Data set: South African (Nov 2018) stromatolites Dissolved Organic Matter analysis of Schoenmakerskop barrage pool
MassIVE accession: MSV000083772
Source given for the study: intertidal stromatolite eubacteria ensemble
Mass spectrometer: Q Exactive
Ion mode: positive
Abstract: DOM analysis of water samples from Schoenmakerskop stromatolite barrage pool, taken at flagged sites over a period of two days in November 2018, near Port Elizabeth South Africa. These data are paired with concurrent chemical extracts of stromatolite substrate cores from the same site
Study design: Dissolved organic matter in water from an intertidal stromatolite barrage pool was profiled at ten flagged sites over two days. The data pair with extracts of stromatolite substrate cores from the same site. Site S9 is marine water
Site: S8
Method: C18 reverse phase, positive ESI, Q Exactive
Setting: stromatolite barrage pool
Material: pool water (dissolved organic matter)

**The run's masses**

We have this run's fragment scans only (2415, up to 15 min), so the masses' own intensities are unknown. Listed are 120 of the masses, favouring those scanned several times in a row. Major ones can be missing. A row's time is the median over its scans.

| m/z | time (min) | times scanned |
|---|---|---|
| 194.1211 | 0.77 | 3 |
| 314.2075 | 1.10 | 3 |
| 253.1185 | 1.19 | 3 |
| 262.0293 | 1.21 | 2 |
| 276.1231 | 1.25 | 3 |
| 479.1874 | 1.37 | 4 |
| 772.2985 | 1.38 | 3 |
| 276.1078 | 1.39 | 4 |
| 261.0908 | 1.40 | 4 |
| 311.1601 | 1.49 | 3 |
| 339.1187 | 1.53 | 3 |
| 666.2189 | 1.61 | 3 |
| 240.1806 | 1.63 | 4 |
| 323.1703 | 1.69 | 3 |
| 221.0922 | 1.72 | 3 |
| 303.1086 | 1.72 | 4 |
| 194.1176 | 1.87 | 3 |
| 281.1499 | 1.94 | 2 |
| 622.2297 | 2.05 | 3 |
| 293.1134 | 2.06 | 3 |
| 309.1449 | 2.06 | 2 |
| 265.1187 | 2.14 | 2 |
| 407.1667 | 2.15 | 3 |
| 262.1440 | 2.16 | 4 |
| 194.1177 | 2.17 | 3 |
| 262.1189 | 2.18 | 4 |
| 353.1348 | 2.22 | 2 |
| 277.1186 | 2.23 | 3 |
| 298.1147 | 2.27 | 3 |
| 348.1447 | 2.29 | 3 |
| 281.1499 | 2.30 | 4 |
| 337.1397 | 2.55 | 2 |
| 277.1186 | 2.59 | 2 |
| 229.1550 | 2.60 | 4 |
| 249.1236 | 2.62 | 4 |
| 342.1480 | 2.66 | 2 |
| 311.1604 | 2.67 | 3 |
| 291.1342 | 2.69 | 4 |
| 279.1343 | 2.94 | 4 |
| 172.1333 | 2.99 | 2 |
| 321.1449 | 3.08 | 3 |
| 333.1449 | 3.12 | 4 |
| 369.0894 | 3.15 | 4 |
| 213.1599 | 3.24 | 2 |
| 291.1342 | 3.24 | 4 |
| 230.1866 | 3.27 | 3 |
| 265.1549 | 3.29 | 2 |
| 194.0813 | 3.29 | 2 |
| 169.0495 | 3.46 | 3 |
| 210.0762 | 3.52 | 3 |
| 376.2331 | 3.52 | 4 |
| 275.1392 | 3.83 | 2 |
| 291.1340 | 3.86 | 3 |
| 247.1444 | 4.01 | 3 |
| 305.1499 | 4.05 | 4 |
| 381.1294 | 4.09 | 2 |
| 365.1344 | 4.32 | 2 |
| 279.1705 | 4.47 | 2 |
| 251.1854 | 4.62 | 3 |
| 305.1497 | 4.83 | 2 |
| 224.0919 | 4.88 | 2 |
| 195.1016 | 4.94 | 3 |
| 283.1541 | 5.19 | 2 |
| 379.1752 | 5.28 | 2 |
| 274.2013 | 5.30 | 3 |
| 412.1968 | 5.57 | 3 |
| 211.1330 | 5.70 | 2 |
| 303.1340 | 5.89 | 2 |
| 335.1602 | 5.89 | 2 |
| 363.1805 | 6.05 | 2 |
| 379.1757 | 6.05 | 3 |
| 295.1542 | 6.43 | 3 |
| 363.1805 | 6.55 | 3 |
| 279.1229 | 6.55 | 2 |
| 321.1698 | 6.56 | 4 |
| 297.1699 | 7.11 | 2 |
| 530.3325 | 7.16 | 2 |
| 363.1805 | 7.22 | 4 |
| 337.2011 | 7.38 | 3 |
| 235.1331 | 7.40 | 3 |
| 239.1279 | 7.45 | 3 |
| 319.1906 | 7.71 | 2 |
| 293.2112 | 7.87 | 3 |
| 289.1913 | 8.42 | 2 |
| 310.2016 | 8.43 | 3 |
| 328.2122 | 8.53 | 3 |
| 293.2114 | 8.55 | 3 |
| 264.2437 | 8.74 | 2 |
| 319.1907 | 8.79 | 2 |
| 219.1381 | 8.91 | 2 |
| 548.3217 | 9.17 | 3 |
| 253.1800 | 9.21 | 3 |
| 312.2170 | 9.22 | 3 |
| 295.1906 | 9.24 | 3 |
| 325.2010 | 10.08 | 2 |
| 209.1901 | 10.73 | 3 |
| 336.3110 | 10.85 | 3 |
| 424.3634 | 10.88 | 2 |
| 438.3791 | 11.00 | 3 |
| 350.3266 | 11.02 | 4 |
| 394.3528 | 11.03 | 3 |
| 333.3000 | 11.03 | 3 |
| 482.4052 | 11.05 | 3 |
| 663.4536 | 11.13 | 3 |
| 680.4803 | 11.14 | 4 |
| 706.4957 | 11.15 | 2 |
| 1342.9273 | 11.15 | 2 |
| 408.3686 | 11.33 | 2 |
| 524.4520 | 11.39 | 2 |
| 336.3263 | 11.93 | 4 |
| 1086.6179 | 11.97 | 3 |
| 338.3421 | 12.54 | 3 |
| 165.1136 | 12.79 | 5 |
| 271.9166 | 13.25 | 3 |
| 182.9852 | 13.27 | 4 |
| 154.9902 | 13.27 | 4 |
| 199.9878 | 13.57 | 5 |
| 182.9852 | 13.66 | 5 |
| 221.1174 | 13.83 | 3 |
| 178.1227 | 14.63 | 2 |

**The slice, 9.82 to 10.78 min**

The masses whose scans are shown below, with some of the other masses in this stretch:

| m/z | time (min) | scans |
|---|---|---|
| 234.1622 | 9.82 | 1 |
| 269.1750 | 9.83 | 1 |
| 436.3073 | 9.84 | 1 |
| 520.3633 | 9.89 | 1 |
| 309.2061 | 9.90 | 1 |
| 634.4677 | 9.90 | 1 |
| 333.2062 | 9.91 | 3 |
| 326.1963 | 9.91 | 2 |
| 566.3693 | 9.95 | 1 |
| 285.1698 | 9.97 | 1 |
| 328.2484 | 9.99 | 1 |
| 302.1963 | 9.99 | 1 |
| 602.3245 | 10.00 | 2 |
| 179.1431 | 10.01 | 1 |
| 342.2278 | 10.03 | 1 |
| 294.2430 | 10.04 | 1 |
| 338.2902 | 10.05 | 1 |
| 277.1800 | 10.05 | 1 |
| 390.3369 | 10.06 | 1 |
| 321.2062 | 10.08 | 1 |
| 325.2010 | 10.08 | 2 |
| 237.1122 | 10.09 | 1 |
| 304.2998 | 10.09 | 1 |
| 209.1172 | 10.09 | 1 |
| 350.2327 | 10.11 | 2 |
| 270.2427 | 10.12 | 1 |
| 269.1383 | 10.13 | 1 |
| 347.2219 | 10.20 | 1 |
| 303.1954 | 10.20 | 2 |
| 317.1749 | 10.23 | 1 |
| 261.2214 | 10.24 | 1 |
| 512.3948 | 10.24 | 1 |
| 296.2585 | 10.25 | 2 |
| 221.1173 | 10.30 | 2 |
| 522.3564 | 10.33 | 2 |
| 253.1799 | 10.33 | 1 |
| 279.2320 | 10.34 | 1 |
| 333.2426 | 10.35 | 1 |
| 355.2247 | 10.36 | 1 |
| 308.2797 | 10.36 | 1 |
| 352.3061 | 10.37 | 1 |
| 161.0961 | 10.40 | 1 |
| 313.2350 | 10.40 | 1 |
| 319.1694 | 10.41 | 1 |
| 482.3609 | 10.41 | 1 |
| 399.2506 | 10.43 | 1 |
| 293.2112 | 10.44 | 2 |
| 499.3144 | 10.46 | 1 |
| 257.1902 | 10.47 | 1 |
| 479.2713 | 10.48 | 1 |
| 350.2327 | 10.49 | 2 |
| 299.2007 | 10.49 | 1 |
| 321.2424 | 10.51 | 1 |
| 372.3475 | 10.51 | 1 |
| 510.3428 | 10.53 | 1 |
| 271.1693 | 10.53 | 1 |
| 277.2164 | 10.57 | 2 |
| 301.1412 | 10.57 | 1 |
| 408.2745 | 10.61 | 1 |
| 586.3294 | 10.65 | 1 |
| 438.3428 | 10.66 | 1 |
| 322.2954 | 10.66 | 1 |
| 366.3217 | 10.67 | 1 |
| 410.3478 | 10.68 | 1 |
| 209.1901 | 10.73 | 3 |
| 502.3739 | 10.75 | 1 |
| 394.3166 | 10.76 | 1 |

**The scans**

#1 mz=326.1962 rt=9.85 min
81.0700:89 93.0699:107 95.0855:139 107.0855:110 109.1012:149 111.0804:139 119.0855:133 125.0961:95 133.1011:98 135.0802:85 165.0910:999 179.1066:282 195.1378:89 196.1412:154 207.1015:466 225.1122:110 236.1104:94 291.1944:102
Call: Composition C17H28NO5+; not identified further.
Peak formulas, by exact mass:
m/z 81.0700 C6H9+
m/z 93.0699 C7H9+
m/z 95.0855 C7H11+
m/z 107.0855 C8H11+
m/z 109.1012 C8H13+
m/z 111.0804 C7H11O+
m/z 119.0855 C9H11+
m/z 125.0961 C8H13O+
m/z 135.0802 C9H11O+
m/z 165.0910 C10H13O2+
m/z 179.1066 C11H15O2+
m/z 195.1378 C12H19O2+
m/z 207.1015 C12H15O3+
m/z 225.1122 C12H17O4+

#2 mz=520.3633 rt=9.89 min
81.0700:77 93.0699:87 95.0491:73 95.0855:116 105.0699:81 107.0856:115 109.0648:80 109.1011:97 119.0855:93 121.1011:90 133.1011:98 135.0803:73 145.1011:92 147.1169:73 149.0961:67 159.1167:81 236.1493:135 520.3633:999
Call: [M+H]+ of LDGTS 20:5, C30H49NO6 (rule-based lipid annotation).
Peak formulas, by exact mass:
m/z 81.0700 C6H9+
m/z 93.0699 C7H9+
m/z 95.0491 C6H7O+
m/z 95.0855 C7H11+
m/z 105.0699 C8H9+
m/z 107.0856 C8H11+
m/z 109.0648 C7H9O+
m/z 109.1011 C8H13+
m/z 119.0855 C9H11+
m/z 135.0803 C9H11O+
m/z 145.1011 C11H13+
m/z 147.1169 C11H15+
m/z 149.0961 C10H13O+
m/z 159.1167 C12H15+
m/z 236.1493 C10H22NO5+
m/z 520.3633 C30H50NO6+ precursor

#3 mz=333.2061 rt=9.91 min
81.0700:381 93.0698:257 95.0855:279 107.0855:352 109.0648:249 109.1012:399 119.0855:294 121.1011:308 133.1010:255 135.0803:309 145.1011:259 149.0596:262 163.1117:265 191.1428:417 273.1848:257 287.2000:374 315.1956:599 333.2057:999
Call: Level 3: related to the [M+H]+ ion of 3,8,12,16-tetramethyl-7,18-dioxatricyclo[13.3.0.06,8]octadeca-2,11,15-trien-17-one, CC1=CCCC2(C)OC2CCC(C)=CC2OC(=O)C(C)=C2CC1, with +O (+15.9949 Da). That gives C20H28O4 ([M+H]+). The formula is firmer than the structure.
Peak formulas, by exact mass:
m/z 81.0700 C6H9+
m/z 93.0698 C7H9+
m/z 95.0855 C7H11+
m/z 107.0855 C8H11+
m/z 109.0648 C7H9O+
m/z 109.1012 C8H13+
m/z 119.0855 C9H11+
m/z 135.0803 C9H11O+
m/z 145.1011 C11H13+
m/z 163.1117 C11H15O+
m/z 273.1848 C18H25O2+ loss of C2H4O2
m/z 287.2000 C19H27O2+ loss of CH2O2
m/z 315.1956 C20H27O3+ loss of H2O
m/z 333.2057 C20H29O4+ precursor

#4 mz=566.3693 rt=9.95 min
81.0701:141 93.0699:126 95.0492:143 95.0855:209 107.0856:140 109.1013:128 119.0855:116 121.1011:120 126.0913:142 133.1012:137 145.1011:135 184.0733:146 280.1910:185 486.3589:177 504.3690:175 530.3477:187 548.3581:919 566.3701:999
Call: Best ion formula, uncertain: C31H52NO8+.
Peak formulas, by exact mass:
m/z 81.0701 C6H9+
m/z 93.0699 C7H9+
m/z 95.0492 C6H7O+
m/z 95.0855 C7H11+
m/z 107.0856 C8H11+
m/z 109.1013 C8H13+
m/z 119.0855 C9H11+
m/z 126.0913 C7H12NO+
m/z 145.1011 C11H13+
m/z 280.1910 C16H26NO3+
m/z 486.3589 C30H48NO4+ loss of CH4O4
m/z 504.3690 C30H50NO5+ loss of CH2O3
m/z 530.3477 C31H48NO6+ loss of 2 H2O
m/z 548.3581 C31H50NO7+ loss of H2O
m/z 566.3701 C31H52NO8+ precursor

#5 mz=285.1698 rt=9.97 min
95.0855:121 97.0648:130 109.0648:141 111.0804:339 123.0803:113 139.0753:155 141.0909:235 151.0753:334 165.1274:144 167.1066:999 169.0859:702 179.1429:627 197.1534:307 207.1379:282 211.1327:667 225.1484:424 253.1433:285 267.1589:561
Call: Composition C15H25O5+; not identified further.
Peak formulas, by exact mass:
m/z 95.0855 C7H11+
m/z 97.0648 C6H9O+
m/z 109.0648 C7H9O+
m/z 111.0804 C7H11O+
m/z 123.0803 C8H11O+
m/z 139.0753 C8H11O2+
m/z 141.0909 C8H13O2+
m/z 151.0753 C9H11O2+
m/z 165.1274 C11H17O+
m/z 167.1066 C10H15O2+
m/z 169.0859 C9H13O3+
m/z 179.1429 C12H19O+
m/z 197.1534 C12H21O2+ loss of C3H4O3
m/z 207.1379 C13H19O2+ loss of C2H6O3
m/z 211.1327 C12H19O3+ loss of C3H6O2
m/z 225.1484 C13H21O3+ loss of C2H4O2
m/z 253.1433 C14H21O4+ loss of CH4O
m/z 267.1589 C15H23O4+ loss of H2O

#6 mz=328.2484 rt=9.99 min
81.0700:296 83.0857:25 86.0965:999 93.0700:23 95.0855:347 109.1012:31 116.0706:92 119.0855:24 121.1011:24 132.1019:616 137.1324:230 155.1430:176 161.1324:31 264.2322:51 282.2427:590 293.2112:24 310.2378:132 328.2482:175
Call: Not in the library, but it fragments like 3-hydroxydecanoyl leucine (CCCCCCCC(O)CC(=O)NC(CC(C)C)C(=O)O) offset by +26.0157 = +C2H2. Formula C18H33NO4, [M+H]+. Reads as C2H2 more (two carbons and a double bond). The formula is firmer than the structure.
Peak formulas, by exact mass:
m/z 81.0700 C6H9+
m/z 83.0857 C6H11+
m/z 86.0965 C5H12N+
m/z 93.0700 C7H9+
m/z 95.0855 C7H11+
m/z 109.1012 C8H13+
m/z 119.0855 C9H11+
m/z 132.1019 C6H14NO2+
m/z 137.1324 C10H17+
m/z 161.1324 C12H17+
m/z 264.2322 C17H30NO+ loss of CH2O2 + H2O
m/z 282.2427 C17H32NO2+ loss of CH2O2
m/z 310.2378 C18H32NO3+ loss of H2O
m/z 328.2482 C18H34NO4+ precursor

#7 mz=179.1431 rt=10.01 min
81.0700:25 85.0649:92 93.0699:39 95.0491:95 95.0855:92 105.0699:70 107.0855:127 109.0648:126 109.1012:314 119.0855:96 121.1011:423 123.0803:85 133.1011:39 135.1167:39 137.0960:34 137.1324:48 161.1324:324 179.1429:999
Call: Composition C12H19O+; not identified further.
Peak formulas, by exact mass:
m/z 81.0700 C6H9+ loss of C6H10O
m/z 85.0649 C5H9O+ loss of C7H10
m/z 93.0699 C7H9+ loss of C5H10O
m/z 95.0491 C6H7O+ loss of C6H12
m/z 95.0855 C7H11+ loss of C5H8O
m/z 105.0699 C8H9+ loss of C4H10O
m/z 107.0855 C8H11+ loss of C4H8O
m/z 109.0648 C7H9O+ loss of C5H10
m/z 109.1012 C8H13+ loss of C4H6O
m/z 119.0855 C9H11+ loss of C3H8O
m/z 123.0803 C8H11O+ loss of C4H8
m/z 135.1167 C10H15+ loss of C2H4O
m/z 137.0960 C9H13O+ loss of C3H6
m/z 137.1324 C10H17+ loss of C2H2O
m/z 161.1324 C12H17+ loss of H2O
m/z 179.1429 C12H19O+ precursor

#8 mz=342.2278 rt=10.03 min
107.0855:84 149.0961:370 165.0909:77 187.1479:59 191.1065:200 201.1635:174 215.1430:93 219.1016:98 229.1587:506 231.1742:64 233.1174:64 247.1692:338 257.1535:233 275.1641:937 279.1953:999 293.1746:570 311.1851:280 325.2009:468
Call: Ion C18H32NO5+, likely [M+NH4]+ of C18H28O5; structure open.
Peak formulas, by exact mass:
m/z 107.0855 C8H11+
m/z 149.0961 C10H13O+
m/z 165.0909 C10H13O2+
m/z 187.1479 C14H19+
m/z 201.1635 C15H21+
m/z 215.1430 C15H19O+
m/z 229.1587 C16H21O+
m/z 231.1742 C16H23O+
m/z 247.1692 C16H23O2+
m/z 257.1535 C17H21O2+
m/z 275.1641 C17H23O3+
m/z 279.1953 C17H27O3+ loss of CH5NO2
m/z 293.1746 C17H25O4+
m/z 311.1851 C17H27O5+ loss of CH5N
m/z 325.2009 C18H29O5+ loss of NH3

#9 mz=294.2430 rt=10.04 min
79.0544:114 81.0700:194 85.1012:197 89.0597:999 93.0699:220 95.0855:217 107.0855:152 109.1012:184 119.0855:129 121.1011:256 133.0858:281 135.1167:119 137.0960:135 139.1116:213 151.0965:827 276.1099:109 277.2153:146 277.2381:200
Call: Composition C18H32NO2+; not identified further.
Peak formulas, by exact mass:
m/z 79.0544 C6H7+
m/z 81.0700 C6H9+
m/z 85.1012 C6H13+
m/z 93.0699 C7H9+
m/z 95.0855 C7H11+
m/z 107.0855 C8H11+
m/z 109.1012 C8H13+
m/z 119.0855 C9H11+
m/z 135.1167 C10H15+
m/z 137.0960 C9H13O+
m/z 139.1116 C9H15O+
m/z 277.2153 C18H29O2+ loss of NH3

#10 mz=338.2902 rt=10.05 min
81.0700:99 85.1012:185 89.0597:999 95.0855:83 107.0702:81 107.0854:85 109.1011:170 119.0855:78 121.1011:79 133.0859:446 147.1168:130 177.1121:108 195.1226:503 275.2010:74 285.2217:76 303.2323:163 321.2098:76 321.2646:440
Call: Ion C17H40NO5+, likely [M+NH4]+ of C17H36O5; structure open. Likely class: Organooxygen compounds.
Peak formulas, by exact mass:
m/z 81.0700 C6H9+
m/z 85.1012 C6H13+
m/z 95.0855 C7H11+
m/z 107.0702 C4H11O3+
m/z 107.0854 C8H11+
m/z 109.1011 C8H13+
m/z 119.0855 C9H11+
m/z 147.1168 C11H15+
m/z 195.1226 C8H19O5+
Structure candidates for C17H36O5 [M+NH4]+, most likely first:
0.33 2-[2-[2-(2-nonoxyethoxy)ethoxy]ethoxy]ethanol, CCCCCCCCCOCCOCCOCCOCCO
0.06 2-[2-[2-[2-(7-methyloctoxy)ethoxy]ethoxy]ethoxy]ethanol, CC(C)CCCCCCOCCOCCOCCOCCO
0.61 none of these

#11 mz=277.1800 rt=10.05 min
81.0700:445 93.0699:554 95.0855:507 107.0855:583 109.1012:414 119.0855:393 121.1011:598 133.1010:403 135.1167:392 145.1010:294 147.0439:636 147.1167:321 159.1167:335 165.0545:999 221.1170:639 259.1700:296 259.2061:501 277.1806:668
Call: Composition C17H25O3+; not identified further.
Peak formulas, by exact mass:
m/z 81.0700 C6H9+
m/z 93.0699 C7H9+
m/z 95.0855 C7H11+
m/z 107.0855 C8H11+
m/z 109.1012 C8H13+
m/z 119.0855 C9H11+
m/z 135.1167 C10H15+
m/z 145.1010 C11H13+
m/z 147.0439 C9H7O2+
m/z 147.1167 C11H15+
m/z 159.1167 C12H15+
m/z 165.0545 C9H9O3+
m/z 221.1170 C13H17O3+ loss of C4H8
m/z 259.1700 C17H23O2+ loss of H2O
m/z 277.1806 C17H25O3+ precursor

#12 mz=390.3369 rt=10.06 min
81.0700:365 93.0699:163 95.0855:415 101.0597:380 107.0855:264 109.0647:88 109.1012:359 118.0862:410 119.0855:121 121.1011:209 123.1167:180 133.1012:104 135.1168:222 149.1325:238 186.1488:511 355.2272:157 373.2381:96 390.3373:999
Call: Ion C25H44NO2+, likely [M+H]+ of C25H43NO2; structure open.
Peak formulas, by exact mass:
m/z 81.0700 C6H9+
m/z 93.0699 C7H9+
m/z 95.0855 C7H11+
m/z 101.0597 C5H9O2+
m/z 107.0855 C8H11+
m/z 109.0647 C7H9O+
m/z 109.1012 C8H13+
m/z 118.0862 C5H12NO2+
m/z 119.0855 C9H11+
m/z 123.1167 C9H15+
m/z 135.1168 C10H15+
m/z 149.1325 C11H17+
m/z 186.1488 C10H20NO2+
m/z 390.3373 C25H44NO2+ precursor

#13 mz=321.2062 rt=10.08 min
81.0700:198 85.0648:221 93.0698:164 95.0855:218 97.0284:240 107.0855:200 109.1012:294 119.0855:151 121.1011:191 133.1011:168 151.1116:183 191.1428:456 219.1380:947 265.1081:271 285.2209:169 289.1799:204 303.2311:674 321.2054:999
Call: Composition C19H29O4+; not identified further.
Peak formulas, by exact mass:
m/z 81.0700 C6H9+
m/z 85.0648 C5H9O+
m/z 93.0698 C7H9+
m/z 95.0855 C7H11+
m/z 97.0284 C5H5O2+
m/z 107.0855 C8H11+
m/z 109.1012 C8H13+
m/z 119.0855 C9H11+
m/z 151.1116 C10H15O+
m/z 191.1428 C13H19O+
m/z 219.1380 C14H19O2+
m/z 289.1799 C18H25O3+ loss of CH4O
m/z 321.2054 C19H29O4+ precursor

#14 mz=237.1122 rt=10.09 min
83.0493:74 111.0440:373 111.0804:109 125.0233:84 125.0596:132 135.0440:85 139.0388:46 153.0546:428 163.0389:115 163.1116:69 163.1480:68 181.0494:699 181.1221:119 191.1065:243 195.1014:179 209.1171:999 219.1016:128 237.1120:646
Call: Composition C13H17O4+; not identified further.
Peak formulas, by exact mass:
m/z 83.0493 C5H7O+
m/z 111.0440 C6H7O2+
m/z 111.0804 C7H11O+
m/z 125.0233 C6H5O3+
m/z 125.0596 C7H9O2+
m/z 135.0440 C8H7O2+
m/z 139.0388 C7H7O3+ loss of C6H10O
m/z 153.0546 C8H9O3+ loss of C5H8O
m/z 163.0389 C9H7O3+ loss of C4H10O
m/z 163.1116 C11H15O+ loss of C2H2O3
m/z 181.0494 C9H9O4+ loss of C4H8
m/z 181.1221 C11H17O2+ loss of C2O2
m/z 191.1065 C12H15O2+ loss of CH2O2
m/z 195.1014 C11H15O3+ loss of C2H2O
m/z 209.1171 C12H17O3+ loss of CO
m/z 219.1016 C13H15O3+ loss of H2O
m/z 237.1120 C13H17O4+ precursor

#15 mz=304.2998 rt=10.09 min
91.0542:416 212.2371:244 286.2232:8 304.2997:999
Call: [M]+ of C21H38N: Benzododecinium, CCCCCCCCCCCC[N+](C)(C)Cc1ccccc1, or an isomer much like it. Likely class: Benzene and substituted derivatives.
Peak formulas, by exact mass:
m/z 91.0542 C7H7+
m/z 212.2371 C14H30N+ loss of C7H8
m/z 304.2997 C21H38N+ precursor

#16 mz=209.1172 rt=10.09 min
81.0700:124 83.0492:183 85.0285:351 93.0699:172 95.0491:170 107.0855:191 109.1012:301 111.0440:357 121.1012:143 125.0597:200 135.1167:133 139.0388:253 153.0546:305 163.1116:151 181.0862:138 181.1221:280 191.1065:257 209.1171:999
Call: Composition C12H17O3+; not identified further.
Peak formulas, by exact mass:
m/z 81.0700 C6H9+
m/z 83.0492 C5H7O+
m/z 85.0285 C4H5O2+
m/z 93.0699 C7H9+
m/z 95.0491 C6H7O+
m/z 107.0855 C8H11+
m/z 109.1012 C8H13+
m/z 111.0440 C6H7O2+ loss of C6H10O
m/z 125.0597 C7H9O2+ loss of C5H8O
m/z 135.1167 C10H15+ loss of C2H2O3
m/z 139.0388 C7H7O3+ loss of C5H10
m/z 153.0546 C8H9O3+ loss of C4H8
m/z 163.1116 C11H15O+ loss of CH2O2
m/z 181.0862 C10H13O3+ loss of C2H4
m/z 181.1221 C11H17O2+ loss of CO
m/z 191.1065 C12H15O2+ loss of H2O
m/z 209.1171 C12H17O3+ precursor

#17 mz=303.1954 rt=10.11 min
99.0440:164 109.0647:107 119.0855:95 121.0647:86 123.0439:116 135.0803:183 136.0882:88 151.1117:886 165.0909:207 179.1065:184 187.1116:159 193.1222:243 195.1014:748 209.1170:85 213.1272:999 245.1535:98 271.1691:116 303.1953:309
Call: Composition C19H27O3+; not identified further.
Peak formulas, by exact mass:
m/z 99.0440 C5H7O2+
m/z 109.0647 C7H9O+
m/z 119.0855 C9H11+
m/z 121.0647 C8H9O+
m/z 123.0439 C7H7O2+
m/z 135.0803 C9H11O+
m/z 151.1117 C10H15O+
m/z 165.0909 C10H13O2+
m/z 179.1065 C11H15O2+
m/z 187.1116 C13H15O+
m/z 193.1222 C12H17O2+
m/z 195.1014 C11H15O3+
m/z 209.1170 C12H17O3+ loss of C7H10
m/z 213.1272 C15H17O+ loss of C4H10O2
m/z 245.1535 C16H21O2+ loss of C3H6O
m/z 271.1691 C18H23O2+ loss of CH4O
m/z 303.1953 C19H27O3+ precursor

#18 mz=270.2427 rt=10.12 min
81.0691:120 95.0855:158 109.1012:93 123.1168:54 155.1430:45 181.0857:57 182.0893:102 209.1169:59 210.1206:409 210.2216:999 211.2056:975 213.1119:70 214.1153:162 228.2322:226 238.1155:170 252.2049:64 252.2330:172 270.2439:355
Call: Ion C16H32NO2+, likely [M+H]+ of C16H31NO2; structure open.
Peak formulas, by exact mass:
m/z 81.0691 C6H9+
m/z 95.0855 C7H11+
m/z 109.1012 C8H13+
m/z 123.1168 C9H15+
m/z 155.1430 C10H19O+
m/z 210.2216 C14H28N+ loss of C2H4O2
m/z 211.2056 C14H27O+ loss of C2H5NO
m/z 228.2322 C14H30NO+ loss of C2H2O
m/z 252.2330 C16H30NO+ loss of H2O
m/z 270.2439 C16H32NO2+ precursor
Structure candidates for C16H31NO2 [M+H]+, most likely first:
0.10 N-(5-oxotetradecyl)acetamide, CCCCCCCCCC(=O)CCCCNC(C)=O
0.05 N-(4-oxotetradecyl)acetamide, CCCCCCCCCCC(=O)CCCNC(C)=O
0.85 none of these

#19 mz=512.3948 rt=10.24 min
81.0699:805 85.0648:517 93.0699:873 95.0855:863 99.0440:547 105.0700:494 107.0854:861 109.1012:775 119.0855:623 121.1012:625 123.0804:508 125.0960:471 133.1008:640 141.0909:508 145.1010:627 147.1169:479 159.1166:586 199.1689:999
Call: Best ion formula, uncertain: C29H54NO6+.
Peak formulas, by exact mass:
m/z 81.0699 C6H9+
m/z 85.0648 C5H9O+
m/z 93.0699 C7H9+
m/z 95.0855 C7H11+
m/z 99.0440 C5H7O2+
m/z 105.0700 C8H9+
m/z 107.0854 C8H11+
m/z 109.1012 C8H13+
m/z 119.0855 C9H11+
m/z 123.0804 C8H11O+
m/z 125.0960 C8H13O+
m/z 141.0909 C8H13O2+
m/z 145.1010 C11H13+
m/z 147.1169 C11H15+
m/z 159.1166 C12H15+
m/z 199.1689 C12H23O2+

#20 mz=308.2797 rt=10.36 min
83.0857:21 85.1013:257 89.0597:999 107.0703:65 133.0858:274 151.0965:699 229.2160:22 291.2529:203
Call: Tentatively 2-[2-(2-decoxyethoxy)ethoxy]ethanol, CCCCCCCCCCOCCOCCOCCO or a related isomer (C16H34O4, [M+NH4]+). Likely class: Organooxygen compounds.
Peak formulas, by exact mass:
m/z 85.1013 C6H13+
m/z 107.0703 C4H11O3+
m/z 151.0965 C6H15O4+
m/z 291.2529 C16H35O4+ loss of NH3

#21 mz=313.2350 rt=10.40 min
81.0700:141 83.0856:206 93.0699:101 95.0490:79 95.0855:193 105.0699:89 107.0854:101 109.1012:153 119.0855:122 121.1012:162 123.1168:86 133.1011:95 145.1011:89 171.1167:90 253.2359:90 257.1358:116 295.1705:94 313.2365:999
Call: Elutes with scan 20, and the two masses fit one molecule, C16H34O4, as [M+NH4]+ there and [M+Na]+ here. So this ion is probably C16H34NaO4+.
Peak formulas, by exact mass:
m/z 81.0700 C6H9+
m/z 83.0856 C6H11+
m/z 93.0699 C7H9+
m/z 95.0490 C6H7O+
m/z 95.0855 C7H11+
m/z 105.0699 C8H9+
m/z 107.0854 C8H11+
m/z 109.1012 C8H13+
m/z 119.0855 C9H11+
m/z 123.1168 C9H15+
m/z 313.2365 C16H34NaO4+ precursor

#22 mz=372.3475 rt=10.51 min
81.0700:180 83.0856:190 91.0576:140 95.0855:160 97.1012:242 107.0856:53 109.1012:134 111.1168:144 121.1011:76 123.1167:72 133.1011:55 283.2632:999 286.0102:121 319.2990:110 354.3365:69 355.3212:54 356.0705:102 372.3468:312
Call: Composition C22H46NO3+; not identified further.
Peak formulas, by exact mass:
m/z 81.0700 C6H9+
m/z 83.0856 C6H11+
m/z 95.0855 C7H11+
m/z 97.1012 C7H13+
m/z 107.0856 C8H11+
m/z 109.1012 C8H13+
m/z 111.1168 C8H15+
m/z 123.1167 C9H15+
m/z 283.2632 C18H35O2+ loss of C4H11NO
m/z 319.2990 C22H39O+ loss of 2 H2O + NH3
m/z 354.3365 C22H44NO2+ loss of H2O
m/z 355.3212 C22H43O3+ loss of NH3
m/z 372.3468 C22H46NO3+ precursor

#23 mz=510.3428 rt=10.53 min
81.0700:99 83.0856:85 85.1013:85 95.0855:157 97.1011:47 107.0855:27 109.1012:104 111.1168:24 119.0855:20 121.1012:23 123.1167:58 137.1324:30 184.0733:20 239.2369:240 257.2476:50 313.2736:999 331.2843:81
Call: Precursor ion composition C28H48NO7+; no structure assigned.
Peak formulas, by exact mass:
m/z 81.0700 C6H9+
m/z 83.0856 C6H11+
m/z 85.1013 C6H13+
m/z 95.0855 C7H11+
m/z 97.1011 C7H13+
m/z 109.1012 C8H13+
m/z 123.1167 C9H15+
m/z 239.2369 C16H31O+
m/z 257.2476 C16H33O2+
m/z 313.2736 C19H37O3+
m/z 331.2843 C19H39O4+

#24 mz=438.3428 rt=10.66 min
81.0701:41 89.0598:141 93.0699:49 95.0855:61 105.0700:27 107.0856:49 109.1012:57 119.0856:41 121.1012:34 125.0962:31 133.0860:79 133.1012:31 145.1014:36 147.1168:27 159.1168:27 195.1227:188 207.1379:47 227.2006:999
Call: Ion C22H48NO7+, likely [M+NH4]+ of C22H44O7; structure open.
Peak formulas, by exact mass:
m/z 81.0701 C6H9+
m/z 89.0598 C4H9O2+
m/z 93.0699 C7H9+
m/z 95.0855 C7H11+
m/z 107.0856 C8H11+
m/z 109.1012 C8H13+
m/z 119.0856 C9H11+
m/z 195.1227 C8H19O5+
m/z 207.1379 C13H19O2+
m/z 227.2006 C14H27O2+
Structure candidates for C22H44O7 [M+NH4]+, most likely first:
0.44 CCCCCCCCCCCC(=O)OCCOCCOCCOCCOCCO
0.56 none of these

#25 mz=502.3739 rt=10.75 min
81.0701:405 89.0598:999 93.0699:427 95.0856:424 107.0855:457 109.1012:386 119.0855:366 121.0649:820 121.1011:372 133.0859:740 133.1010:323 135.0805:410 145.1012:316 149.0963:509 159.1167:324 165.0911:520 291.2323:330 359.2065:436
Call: Composition C27H52NO7+; not identified further.
Peak formulas, by exact mass:
m/z 81.0701 C6H9+
m/z 93.0699 C7H9+
m/z 95.0856 C7H11+
m/z 107.0855 C8H11+
m/z 109.1012 C8H13+
m/z 119.0855 C9H11+
m/z 121.0649 C8H9O+
m/z 135.0805 C9H11O+
m/z 145.1012 C11H13+
m/z 149.0963 C10H13O+
m/z 159.1167 C12H15+
m/z 165.0911 C10H13O2+
m/z 359.2065 C18H31O7+

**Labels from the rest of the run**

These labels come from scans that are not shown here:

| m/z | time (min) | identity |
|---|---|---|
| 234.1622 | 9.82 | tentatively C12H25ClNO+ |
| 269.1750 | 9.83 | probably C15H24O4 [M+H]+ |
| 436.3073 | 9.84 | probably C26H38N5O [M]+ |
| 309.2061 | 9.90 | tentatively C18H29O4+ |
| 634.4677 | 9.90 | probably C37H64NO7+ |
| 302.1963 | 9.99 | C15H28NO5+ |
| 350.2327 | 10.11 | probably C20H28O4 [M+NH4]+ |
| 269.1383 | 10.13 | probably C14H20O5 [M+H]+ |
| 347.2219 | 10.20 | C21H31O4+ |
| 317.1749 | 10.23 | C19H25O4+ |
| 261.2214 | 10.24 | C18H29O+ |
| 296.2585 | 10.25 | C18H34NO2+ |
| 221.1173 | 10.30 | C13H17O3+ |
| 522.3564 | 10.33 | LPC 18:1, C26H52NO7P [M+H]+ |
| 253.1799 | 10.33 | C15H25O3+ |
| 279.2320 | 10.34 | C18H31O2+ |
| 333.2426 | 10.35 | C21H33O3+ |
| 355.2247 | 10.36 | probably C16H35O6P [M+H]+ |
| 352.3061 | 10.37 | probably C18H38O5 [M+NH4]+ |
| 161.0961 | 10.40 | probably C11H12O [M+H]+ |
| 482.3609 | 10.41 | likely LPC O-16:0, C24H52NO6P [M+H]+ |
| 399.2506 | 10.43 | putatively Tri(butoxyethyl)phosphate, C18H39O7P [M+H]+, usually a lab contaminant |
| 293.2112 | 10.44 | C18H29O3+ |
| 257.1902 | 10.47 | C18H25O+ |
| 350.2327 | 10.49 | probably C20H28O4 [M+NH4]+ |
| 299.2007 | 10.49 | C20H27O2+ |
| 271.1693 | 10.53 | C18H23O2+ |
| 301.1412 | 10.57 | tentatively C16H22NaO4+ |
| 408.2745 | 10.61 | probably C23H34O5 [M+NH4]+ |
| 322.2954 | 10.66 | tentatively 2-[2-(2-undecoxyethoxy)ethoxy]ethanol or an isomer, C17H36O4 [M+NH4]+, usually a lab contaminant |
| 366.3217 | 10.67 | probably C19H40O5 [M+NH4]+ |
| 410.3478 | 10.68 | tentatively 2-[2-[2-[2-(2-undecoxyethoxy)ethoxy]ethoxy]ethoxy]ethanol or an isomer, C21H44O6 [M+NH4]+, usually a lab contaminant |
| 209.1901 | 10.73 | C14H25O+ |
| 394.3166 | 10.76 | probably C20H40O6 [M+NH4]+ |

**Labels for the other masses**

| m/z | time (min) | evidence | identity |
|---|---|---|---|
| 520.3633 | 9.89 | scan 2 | LDGTS 20:5, C30H49NO6 [M+H]+ |
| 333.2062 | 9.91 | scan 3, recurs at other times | probably C20H28O4 [M+H]+ (perhaps background, or a peak's tail) |
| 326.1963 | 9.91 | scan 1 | C17H28NO5+ |
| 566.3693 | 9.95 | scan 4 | tentatively C31H52NO8+ |
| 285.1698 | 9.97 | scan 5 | C15H25O5+ |
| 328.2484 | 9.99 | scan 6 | probably C18H33NO4 [M+H]+ |
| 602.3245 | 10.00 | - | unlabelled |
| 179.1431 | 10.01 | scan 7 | C12H19O+ |
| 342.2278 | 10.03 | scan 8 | probably C18H28O5 [M+NH4]+ |
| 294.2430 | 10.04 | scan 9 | C18H32NO2+ |
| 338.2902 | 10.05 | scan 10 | probably C17H36O5 [M+NH4]+ |
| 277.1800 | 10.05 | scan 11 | C17H25O3+ |
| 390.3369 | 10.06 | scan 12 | probably C25H43NO2 [M+H]+ |
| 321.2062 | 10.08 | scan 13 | C19H29O4+ |
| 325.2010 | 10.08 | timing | probably [M+H]+ of the molecule that gives 342.2278 (C18H28O5) |
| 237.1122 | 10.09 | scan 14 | C13H17O4+ |
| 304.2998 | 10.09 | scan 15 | Benzododecinium or an isomer, C21H38N [M]+, usually a lab contaminant |
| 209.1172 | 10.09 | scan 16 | C12H17O3+ |
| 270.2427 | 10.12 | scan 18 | probably C16H31NO2 [M+H]+ |
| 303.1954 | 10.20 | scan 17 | C19H27O3+ |
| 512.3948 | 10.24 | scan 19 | tentatively C29H54NO6+ |
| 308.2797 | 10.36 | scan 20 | tentatively 2-[2-(2-decoxyethoxy)ethoxy]ethanol or an isomer, C16H34O4 [M+NH4]+, usually a lab contaminant |
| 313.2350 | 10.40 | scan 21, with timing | probably [M+Na]+ of the molecule that gives 308.2797 (tentatively 2-[2-(2-decoxyethoxy)ethoxy]ethanol or an isomer), usually a lab contaminant |
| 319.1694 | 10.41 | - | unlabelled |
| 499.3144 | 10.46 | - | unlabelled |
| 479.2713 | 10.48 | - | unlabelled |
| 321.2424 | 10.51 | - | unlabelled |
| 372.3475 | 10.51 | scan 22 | C22H46NO3+ |
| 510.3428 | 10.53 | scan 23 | C28H48NO7+ |
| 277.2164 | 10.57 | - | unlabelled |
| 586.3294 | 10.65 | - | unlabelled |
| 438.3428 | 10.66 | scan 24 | probably C22H44O7 [M+NH4]+ |
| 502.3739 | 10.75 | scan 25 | C27H52NO7+ |

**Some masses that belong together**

- At 10.03 min, 2 masses probably come from one molecule, C18H28O5: 342.2278 [M+NH4]+ and 325.2010 [M+H]+.
- At 10.36 min, 2 masses probably come from one molecule, tentatively 2-[2-(2-decoxyethoxy)ethoxy]ethanol or an isomer (C16H34O4), usually a lab contaminant: 308.2797 [M+NH4]+ and 313.2350 [M+Na]+.